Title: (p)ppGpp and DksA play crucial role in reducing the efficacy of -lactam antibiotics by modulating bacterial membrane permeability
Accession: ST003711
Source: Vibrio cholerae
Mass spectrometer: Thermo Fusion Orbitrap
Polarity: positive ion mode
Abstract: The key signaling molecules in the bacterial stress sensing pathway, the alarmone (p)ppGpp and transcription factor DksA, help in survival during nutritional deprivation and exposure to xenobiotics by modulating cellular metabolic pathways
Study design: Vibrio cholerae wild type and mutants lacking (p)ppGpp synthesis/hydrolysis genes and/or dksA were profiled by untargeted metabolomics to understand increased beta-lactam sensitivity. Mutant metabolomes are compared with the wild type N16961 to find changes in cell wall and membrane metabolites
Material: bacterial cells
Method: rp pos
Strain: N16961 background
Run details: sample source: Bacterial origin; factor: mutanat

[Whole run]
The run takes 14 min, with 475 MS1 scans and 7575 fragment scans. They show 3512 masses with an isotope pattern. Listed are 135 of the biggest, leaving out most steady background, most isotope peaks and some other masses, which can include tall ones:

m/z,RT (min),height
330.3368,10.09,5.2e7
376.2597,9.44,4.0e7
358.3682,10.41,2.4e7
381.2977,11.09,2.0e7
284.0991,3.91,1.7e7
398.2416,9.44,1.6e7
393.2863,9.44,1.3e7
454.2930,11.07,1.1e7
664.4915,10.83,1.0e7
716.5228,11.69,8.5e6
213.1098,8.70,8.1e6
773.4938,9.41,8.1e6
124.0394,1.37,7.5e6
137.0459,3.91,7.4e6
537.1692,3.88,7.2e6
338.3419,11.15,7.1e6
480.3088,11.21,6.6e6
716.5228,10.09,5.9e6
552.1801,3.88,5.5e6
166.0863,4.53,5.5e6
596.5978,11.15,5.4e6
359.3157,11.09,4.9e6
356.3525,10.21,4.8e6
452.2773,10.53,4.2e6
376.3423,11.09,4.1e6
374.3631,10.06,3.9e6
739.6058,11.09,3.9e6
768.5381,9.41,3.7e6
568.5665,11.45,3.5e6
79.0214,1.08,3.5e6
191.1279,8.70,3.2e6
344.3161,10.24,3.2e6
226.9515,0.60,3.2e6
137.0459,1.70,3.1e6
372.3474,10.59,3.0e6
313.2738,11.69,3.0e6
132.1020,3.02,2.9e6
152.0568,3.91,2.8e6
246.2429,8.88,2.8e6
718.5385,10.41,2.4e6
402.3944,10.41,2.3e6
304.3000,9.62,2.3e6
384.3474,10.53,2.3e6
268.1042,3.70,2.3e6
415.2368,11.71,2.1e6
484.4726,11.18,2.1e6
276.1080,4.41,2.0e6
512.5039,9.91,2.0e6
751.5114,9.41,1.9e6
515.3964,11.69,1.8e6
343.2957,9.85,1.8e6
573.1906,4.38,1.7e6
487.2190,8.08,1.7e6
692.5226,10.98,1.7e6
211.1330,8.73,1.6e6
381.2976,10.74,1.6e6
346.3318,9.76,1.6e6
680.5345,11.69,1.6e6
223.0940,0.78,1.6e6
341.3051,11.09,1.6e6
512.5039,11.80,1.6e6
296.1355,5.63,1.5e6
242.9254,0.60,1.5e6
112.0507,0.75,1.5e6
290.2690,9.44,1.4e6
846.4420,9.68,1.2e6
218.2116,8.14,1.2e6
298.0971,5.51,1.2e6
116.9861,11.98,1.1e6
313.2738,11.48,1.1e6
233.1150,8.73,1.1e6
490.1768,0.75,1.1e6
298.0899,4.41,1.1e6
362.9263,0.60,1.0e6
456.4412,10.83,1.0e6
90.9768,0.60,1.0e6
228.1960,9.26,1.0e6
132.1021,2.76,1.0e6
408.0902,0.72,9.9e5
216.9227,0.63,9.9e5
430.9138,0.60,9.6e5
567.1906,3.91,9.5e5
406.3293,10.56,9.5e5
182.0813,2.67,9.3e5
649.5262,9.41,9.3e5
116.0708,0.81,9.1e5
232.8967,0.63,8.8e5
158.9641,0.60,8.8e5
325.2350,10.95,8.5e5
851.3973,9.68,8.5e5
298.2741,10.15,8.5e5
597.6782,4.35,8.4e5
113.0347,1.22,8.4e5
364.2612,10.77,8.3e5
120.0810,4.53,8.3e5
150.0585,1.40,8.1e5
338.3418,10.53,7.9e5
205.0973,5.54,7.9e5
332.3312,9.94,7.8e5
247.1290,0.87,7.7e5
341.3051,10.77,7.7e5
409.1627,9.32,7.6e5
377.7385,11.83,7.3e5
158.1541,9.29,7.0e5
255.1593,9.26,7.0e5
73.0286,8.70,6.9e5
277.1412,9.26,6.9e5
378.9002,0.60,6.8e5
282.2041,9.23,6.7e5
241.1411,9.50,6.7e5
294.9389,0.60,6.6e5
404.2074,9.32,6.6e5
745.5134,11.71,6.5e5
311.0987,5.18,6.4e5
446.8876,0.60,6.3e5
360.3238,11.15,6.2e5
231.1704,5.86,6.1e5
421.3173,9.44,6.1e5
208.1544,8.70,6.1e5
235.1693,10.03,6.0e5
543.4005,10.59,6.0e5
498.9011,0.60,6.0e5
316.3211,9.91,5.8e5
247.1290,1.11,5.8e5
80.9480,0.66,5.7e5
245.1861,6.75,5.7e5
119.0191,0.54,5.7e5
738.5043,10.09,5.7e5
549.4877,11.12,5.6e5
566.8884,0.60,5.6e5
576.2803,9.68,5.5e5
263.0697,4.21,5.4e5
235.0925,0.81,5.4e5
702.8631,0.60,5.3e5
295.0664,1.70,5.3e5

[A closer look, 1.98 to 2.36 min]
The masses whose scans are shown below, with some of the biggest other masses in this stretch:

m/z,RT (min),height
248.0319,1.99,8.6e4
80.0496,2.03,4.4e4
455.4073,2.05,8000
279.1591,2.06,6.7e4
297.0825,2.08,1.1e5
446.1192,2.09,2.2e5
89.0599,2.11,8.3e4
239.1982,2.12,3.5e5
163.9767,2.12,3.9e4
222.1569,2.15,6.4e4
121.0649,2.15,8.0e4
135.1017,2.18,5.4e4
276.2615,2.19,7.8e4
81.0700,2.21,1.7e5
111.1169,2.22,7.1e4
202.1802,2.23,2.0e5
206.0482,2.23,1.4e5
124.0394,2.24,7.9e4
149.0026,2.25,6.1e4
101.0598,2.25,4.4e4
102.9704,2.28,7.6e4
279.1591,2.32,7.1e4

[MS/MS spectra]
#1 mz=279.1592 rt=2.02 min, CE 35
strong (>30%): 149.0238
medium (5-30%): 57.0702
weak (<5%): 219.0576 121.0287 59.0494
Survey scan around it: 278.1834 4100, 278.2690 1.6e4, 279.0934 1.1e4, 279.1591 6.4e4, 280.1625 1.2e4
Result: [M+H]+ of C16H22O4; probably Dibutyl phthalate, CCCCOC(=O)c1ccccc1C(=O)OCCCC or a near isomer. (p = 0.82). Likely class: Benzene and substituted derivatives.
Fragment ions: 57.0702: C4H9+ | 149.0238: C8H5O3+

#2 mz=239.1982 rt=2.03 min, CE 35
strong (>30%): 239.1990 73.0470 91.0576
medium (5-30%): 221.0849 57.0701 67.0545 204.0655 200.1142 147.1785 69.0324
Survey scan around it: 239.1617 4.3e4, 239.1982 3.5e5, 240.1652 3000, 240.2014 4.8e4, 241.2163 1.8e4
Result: Likely siloxane background ion. (p = 0.95)

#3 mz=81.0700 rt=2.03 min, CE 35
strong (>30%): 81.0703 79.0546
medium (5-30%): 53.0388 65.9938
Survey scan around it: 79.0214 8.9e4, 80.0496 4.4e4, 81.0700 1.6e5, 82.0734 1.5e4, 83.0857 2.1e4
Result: Ion formula probably C6H9+.

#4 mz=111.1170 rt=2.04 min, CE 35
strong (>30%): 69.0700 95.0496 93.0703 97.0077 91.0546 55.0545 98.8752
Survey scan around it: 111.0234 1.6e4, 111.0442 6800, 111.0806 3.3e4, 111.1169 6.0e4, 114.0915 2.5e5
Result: Ion formula C8H15+; adduct and structure open. The spectrum may be mixed.

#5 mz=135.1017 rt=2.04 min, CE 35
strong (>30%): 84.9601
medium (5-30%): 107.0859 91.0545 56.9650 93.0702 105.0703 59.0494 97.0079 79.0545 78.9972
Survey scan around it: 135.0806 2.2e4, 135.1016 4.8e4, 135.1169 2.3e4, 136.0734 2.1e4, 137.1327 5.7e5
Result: Ion formula probably C6H15O3+. Much of the strong signal is not assigned to this ion. The spectrum may be mixed.

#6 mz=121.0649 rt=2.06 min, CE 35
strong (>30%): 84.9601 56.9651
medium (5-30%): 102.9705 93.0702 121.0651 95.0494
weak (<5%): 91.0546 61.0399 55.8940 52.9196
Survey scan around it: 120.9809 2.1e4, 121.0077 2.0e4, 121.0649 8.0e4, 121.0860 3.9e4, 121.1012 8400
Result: Ion formula probably C8H9O+. This spectrum alone may not be enough to confirm it. Much of the strong signal is not assigned to this ion. The spectrum may be mixed.

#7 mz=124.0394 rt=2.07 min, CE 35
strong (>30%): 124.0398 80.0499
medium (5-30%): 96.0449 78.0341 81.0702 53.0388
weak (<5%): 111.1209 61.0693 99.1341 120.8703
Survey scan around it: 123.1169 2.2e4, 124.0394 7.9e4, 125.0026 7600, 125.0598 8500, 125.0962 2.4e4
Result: Likely nicotinic acid, O=C(O)c1cccnc1 (C6H5NO2, [M+H]+). (p = 0.73).
Possible structures for C6H5NO2 [M+H]+ (probability): nicotinic acid, O=C(O)c1cccnc1 (73%) | Isonicotinic acid, O=C(O)c1ccncc1 (7%) | 1,4-dihydrofuro[3,4-b]pyrrol-6-one, O=C1OCc2cc[nH]c21 (3%) | something else (17%)
Fragment ions: 53.0388: C4H5+ loss of C2HNO2 | 78.0341: C5H4N+ loss of CH2O2 | 80.0499: C5H6N+ loss of CO2 | 96.0449: C5H6NO+ loss of CO | 124.0398: C6H6NO2+ precursor

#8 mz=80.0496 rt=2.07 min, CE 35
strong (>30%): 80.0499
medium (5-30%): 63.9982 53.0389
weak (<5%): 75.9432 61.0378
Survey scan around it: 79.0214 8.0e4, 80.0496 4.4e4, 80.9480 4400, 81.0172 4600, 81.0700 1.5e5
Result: Ion formula probably C5H6N+. May be an in-source fragment.

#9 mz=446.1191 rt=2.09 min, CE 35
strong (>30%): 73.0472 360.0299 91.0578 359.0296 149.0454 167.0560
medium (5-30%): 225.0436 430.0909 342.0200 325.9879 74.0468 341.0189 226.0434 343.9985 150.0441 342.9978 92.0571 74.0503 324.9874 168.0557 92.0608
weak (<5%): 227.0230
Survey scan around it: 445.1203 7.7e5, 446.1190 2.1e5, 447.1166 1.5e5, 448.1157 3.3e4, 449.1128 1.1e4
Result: Likely siloxane background ion. (p = 0.95)

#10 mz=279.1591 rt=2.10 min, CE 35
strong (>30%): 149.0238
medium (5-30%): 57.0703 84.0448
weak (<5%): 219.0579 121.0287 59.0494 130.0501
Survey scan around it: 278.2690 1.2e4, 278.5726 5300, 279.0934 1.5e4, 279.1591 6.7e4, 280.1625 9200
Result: [M+H]+ of C16H22O4; probably Dibutyl phthalate, CCCCOC(=O)c1ccccc1C(=O)OCCCC or a near isomer. (p = 0.81). Likely class: Benzene and substituted derivatives.
Fragment ions: 57.0703: C4H9+ | 59.0494: C3H7O+ | 121.0287: C7H5O2+ | 149.0238: C8H5O3+

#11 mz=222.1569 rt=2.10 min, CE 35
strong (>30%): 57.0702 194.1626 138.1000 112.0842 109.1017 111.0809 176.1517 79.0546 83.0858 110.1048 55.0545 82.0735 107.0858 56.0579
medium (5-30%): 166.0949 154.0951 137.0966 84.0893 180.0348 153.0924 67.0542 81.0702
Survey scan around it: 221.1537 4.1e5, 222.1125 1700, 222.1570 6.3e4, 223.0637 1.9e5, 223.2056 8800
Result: Ion formula C14H21O2+; adduct and structure open. What was isolated is the M+1 isotope of that ion.

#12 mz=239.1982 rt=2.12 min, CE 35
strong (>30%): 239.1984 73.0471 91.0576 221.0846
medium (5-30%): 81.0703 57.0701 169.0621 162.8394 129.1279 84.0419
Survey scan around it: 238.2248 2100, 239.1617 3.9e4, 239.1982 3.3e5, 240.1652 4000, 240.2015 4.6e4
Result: Likely siloxane background ion. (p = 0.95)

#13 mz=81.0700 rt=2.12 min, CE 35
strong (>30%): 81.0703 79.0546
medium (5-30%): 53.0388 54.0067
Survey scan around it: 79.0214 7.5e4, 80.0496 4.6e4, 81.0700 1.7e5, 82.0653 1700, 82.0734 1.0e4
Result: Ion formula C6H9+; adduct and structure open.

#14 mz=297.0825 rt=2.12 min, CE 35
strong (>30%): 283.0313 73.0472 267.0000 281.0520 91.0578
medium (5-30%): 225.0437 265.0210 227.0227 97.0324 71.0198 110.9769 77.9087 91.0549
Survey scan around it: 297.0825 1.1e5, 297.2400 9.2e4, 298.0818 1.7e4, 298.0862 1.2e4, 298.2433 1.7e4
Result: Likely siloxane background ion. (p = 0.95)

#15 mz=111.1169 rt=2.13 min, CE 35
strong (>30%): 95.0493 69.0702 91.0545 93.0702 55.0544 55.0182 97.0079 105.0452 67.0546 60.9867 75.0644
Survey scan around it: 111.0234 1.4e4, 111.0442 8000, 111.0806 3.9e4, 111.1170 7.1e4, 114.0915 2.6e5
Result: Ion formula C8H15+; adduct and structure open. Much of the strong signal is not assigned to this ion.

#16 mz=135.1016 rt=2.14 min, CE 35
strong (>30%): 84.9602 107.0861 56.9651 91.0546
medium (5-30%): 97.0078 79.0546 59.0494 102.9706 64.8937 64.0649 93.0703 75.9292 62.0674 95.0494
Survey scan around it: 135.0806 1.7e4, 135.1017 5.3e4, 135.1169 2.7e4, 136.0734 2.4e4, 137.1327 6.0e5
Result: Ion formula probably C6H15O3+. Much of the strong signal is not assigned to this ion. The spectrum may be mixed.

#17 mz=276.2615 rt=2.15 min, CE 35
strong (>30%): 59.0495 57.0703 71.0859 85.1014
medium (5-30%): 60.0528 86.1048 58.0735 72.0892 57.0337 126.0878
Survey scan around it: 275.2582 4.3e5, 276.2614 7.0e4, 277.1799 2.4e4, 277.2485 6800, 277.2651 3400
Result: Ion C16H35O3+, likely [M+H]+ of C16H34O3; structure open. What was isolated is the M+1 isotope of that ion. (p = 0.93)

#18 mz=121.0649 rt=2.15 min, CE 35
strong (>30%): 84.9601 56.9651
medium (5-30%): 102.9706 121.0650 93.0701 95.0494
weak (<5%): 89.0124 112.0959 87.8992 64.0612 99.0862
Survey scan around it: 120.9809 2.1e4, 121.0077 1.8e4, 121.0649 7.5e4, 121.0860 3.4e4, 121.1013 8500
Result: Ion formula probably C8H9O+. This spectrum alone may not be enough to confirm it. Much of the strong signal is not assigned to this ion. The spectrum may be mixed.

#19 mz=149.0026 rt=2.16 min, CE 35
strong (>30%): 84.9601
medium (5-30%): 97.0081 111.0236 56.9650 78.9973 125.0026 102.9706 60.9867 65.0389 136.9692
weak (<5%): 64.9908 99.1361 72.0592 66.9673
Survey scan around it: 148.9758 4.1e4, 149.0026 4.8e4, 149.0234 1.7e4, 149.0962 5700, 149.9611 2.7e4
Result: Probably not a sample metabolite as such: calcium adduct ion, CaC5H5N2O+. (p = 0.70) The spectrum may be mixed.

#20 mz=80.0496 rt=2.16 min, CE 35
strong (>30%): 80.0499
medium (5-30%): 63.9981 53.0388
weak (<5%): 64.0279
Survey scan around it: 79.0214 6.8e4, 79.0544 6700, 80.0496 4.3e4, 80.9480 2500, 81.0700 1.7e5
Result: Ion formula probably C5H6N+. May be an in-source fragment.

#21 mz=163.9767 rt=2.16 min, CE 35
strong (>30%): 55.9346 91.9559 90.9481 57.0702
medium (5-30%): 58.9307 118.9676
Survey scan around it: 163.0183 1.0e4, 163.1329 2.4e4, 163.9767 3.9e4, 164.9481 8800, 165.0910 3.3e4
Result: Likely inorganic or metal-containing ion. (p = 0.80)

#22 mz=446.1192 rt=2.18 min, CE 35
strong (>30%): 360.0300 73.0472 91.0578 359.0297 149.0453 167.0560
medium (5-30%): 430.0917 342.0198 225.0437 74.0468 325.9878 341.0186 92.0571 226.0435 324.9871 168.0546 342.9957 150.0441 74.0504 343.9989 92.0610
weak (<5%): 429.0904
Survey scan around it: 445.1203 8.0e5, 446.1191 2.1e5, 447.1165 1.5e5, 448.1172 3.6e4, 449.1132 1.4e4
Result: Likely siloxane background ion. (p = 0.95)

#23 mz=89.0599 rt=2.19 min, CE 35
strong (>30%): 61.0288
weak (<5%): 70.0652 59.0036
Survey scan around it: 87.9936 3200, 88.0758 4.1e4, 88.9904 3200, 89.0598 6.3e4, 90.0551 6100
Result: Ion C4H9O2+, likely [M+H]+ of C4H8O2; structure open. (p = 0.77).
Possible structures for C4H8O2 [M+H]+ (probability): Ethyl acetate, CCOC(C)=O (36%) | Isopropyl formate, CC(C)OC=O (10%) | something else (54%)
Fragment ions: 61.0288: C2H5O2+ loss of C2H4

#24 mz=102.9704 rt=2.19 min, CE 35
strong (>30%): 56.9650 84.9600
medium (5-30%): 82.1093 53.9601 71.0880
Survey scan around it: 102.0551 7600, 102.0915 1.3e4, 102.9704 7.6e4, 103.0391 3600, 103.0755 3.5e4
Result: Likely inorganic or metal-containing ion. (p = 0.65)

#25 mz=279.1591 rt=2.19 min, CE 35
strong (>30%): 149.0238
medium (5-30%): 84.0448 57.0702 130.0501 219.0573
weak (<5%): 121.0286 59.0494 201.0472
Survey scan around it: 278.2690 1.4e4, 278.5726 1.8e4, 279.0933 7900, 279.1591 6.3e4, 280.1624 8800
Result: [M+H]+ of C16H22O4; probably Dibutyl phthalate, CCCCOC(=O)c1ccccc1C(=O)OCCCC or a near isomer. (p = 0.75). Likely class: Benzene and substituted derivatives.
Fragment ions: 57.0702: C4H9+ | 121.0286: C7H5O2+ | 149.0238: C8H5O3+

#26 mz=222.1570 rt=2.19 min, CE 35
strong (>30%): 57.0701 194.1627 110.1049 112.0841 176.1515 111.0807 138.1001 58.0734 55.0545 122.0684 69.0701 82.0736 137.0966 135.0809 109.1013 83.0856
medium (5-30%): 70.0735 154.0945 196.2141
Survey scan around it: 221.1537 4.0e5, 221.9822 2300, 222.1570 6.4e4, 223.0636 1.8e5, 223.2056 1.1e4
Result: Ion formula C14H21O2+; adduct and structure open. What was isolated is the M+1 isotope of that ion.

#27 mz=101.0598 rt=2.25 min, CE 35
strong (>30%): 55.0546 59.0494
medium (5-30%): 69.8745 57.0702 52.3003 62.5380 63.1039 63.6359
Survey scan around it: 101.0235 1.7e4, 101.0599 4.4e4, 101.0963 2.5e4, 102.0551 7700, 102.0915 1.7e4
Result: Ion C5H9O2+, likely [M+H]+ of C5H8O2; structure open. (p = 0.77) The spectrum may be mixed.
Possible structures for C5H8O2 [M+H]+ (probability): Acetylacetone, CC(=O)CC(C)=O (37%) | CCC(=O)C(C)=O (17%) | Allyl acetate, C=CCOC(C)=O (10%) | something else (36%)
Fragment ions: 55.0546: C4H7+ loss of CH2O2 | 57.0702: C4H9+ loss of CO2 | 59.0494: C3H7O+ loss of C2H2O

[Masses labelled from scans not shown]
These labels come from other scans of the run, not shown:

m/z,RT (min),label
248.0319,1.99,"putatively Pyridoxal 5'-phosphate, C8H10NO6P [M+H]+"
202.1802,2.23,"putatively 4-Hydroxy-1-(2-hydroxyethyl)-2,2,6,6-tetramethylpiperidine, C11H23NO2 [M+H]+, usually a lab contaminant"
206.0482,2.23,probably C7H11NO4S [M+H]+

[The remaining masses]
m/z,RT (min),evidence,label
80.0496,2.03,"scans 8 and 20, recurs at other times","tentatively C5H6N+ (perhaps background, or a peak's tail)"
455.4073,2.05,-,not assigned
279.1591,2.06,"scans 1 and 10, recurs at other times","likely Dibutyl phthalate or an isomer, C16H22O4 [M+H]+, usually a lab contaminant (perhaps background, or a peak's tail)"
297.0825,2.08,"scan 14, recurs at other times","probably a siloxane background ion (perhaps background, or a peak's tail)"
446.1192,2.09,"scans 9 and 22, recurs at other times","probably a siloxane background ion (perhaps background, or a peak's tail)"
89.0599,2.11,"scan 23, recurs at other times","probably C4H8O2 [M+H]+ (perhaps background, or a peak's tail)"
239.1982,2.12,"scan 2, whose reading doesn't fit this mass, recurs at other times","not assigned (perhaps background, or a peak's tail)"
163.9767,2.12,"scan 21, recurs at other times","probably an inorganic or metal-containing ion (perhaps background, or a peak's tail)"
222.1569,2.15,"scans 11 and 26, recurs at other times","perhaps an isotope peak of C14H21O2+ (perhaps background, or a peak's tail)"
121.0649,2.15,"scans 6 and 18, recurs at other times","tentatively C8H9O+ (the spectrum may be mixed) (perhaps background, or a peak's tail)"
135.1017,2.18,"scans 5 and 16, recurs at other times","tentatively C6H15O3+ (the spectrum may be mixed) (perhaps background, or a peak's tail)"
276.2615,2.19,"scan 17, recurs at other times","perhaps an isotope peak of C16H35O3+ (perhaps background, or a peak's tail)"
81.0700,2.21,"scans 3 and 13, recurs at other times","tentatively C6H9+ (perhaps background, or a peak's tail)"
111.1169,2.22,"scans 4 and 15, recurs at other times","probably C8H15+ (the spectrum may be mixed) (perhaps background, or a peak's tail)"
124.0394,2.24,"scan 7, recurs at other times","likely nicotinic acid, C6H5NO2 [M+H]+ (perhaps background, or a peak's tail)"
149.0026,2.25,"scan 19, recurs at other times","probably a calcium adduct ion (perhaps background, or a peak's tail)"
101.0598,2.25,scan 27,probably C5H8O2 [M+H]+ (the spectrum may be mixed)
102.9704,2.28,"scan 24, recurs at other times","probably an inorganic or metal-containing ion (perhaps background, or a peak's tail)"
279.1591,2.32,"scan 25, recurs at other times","likely Dibutyl phthalate or an isomer, C16H22O4 [M+H]+, usually a lab contaminant (perhaps background, or a peak's tail)"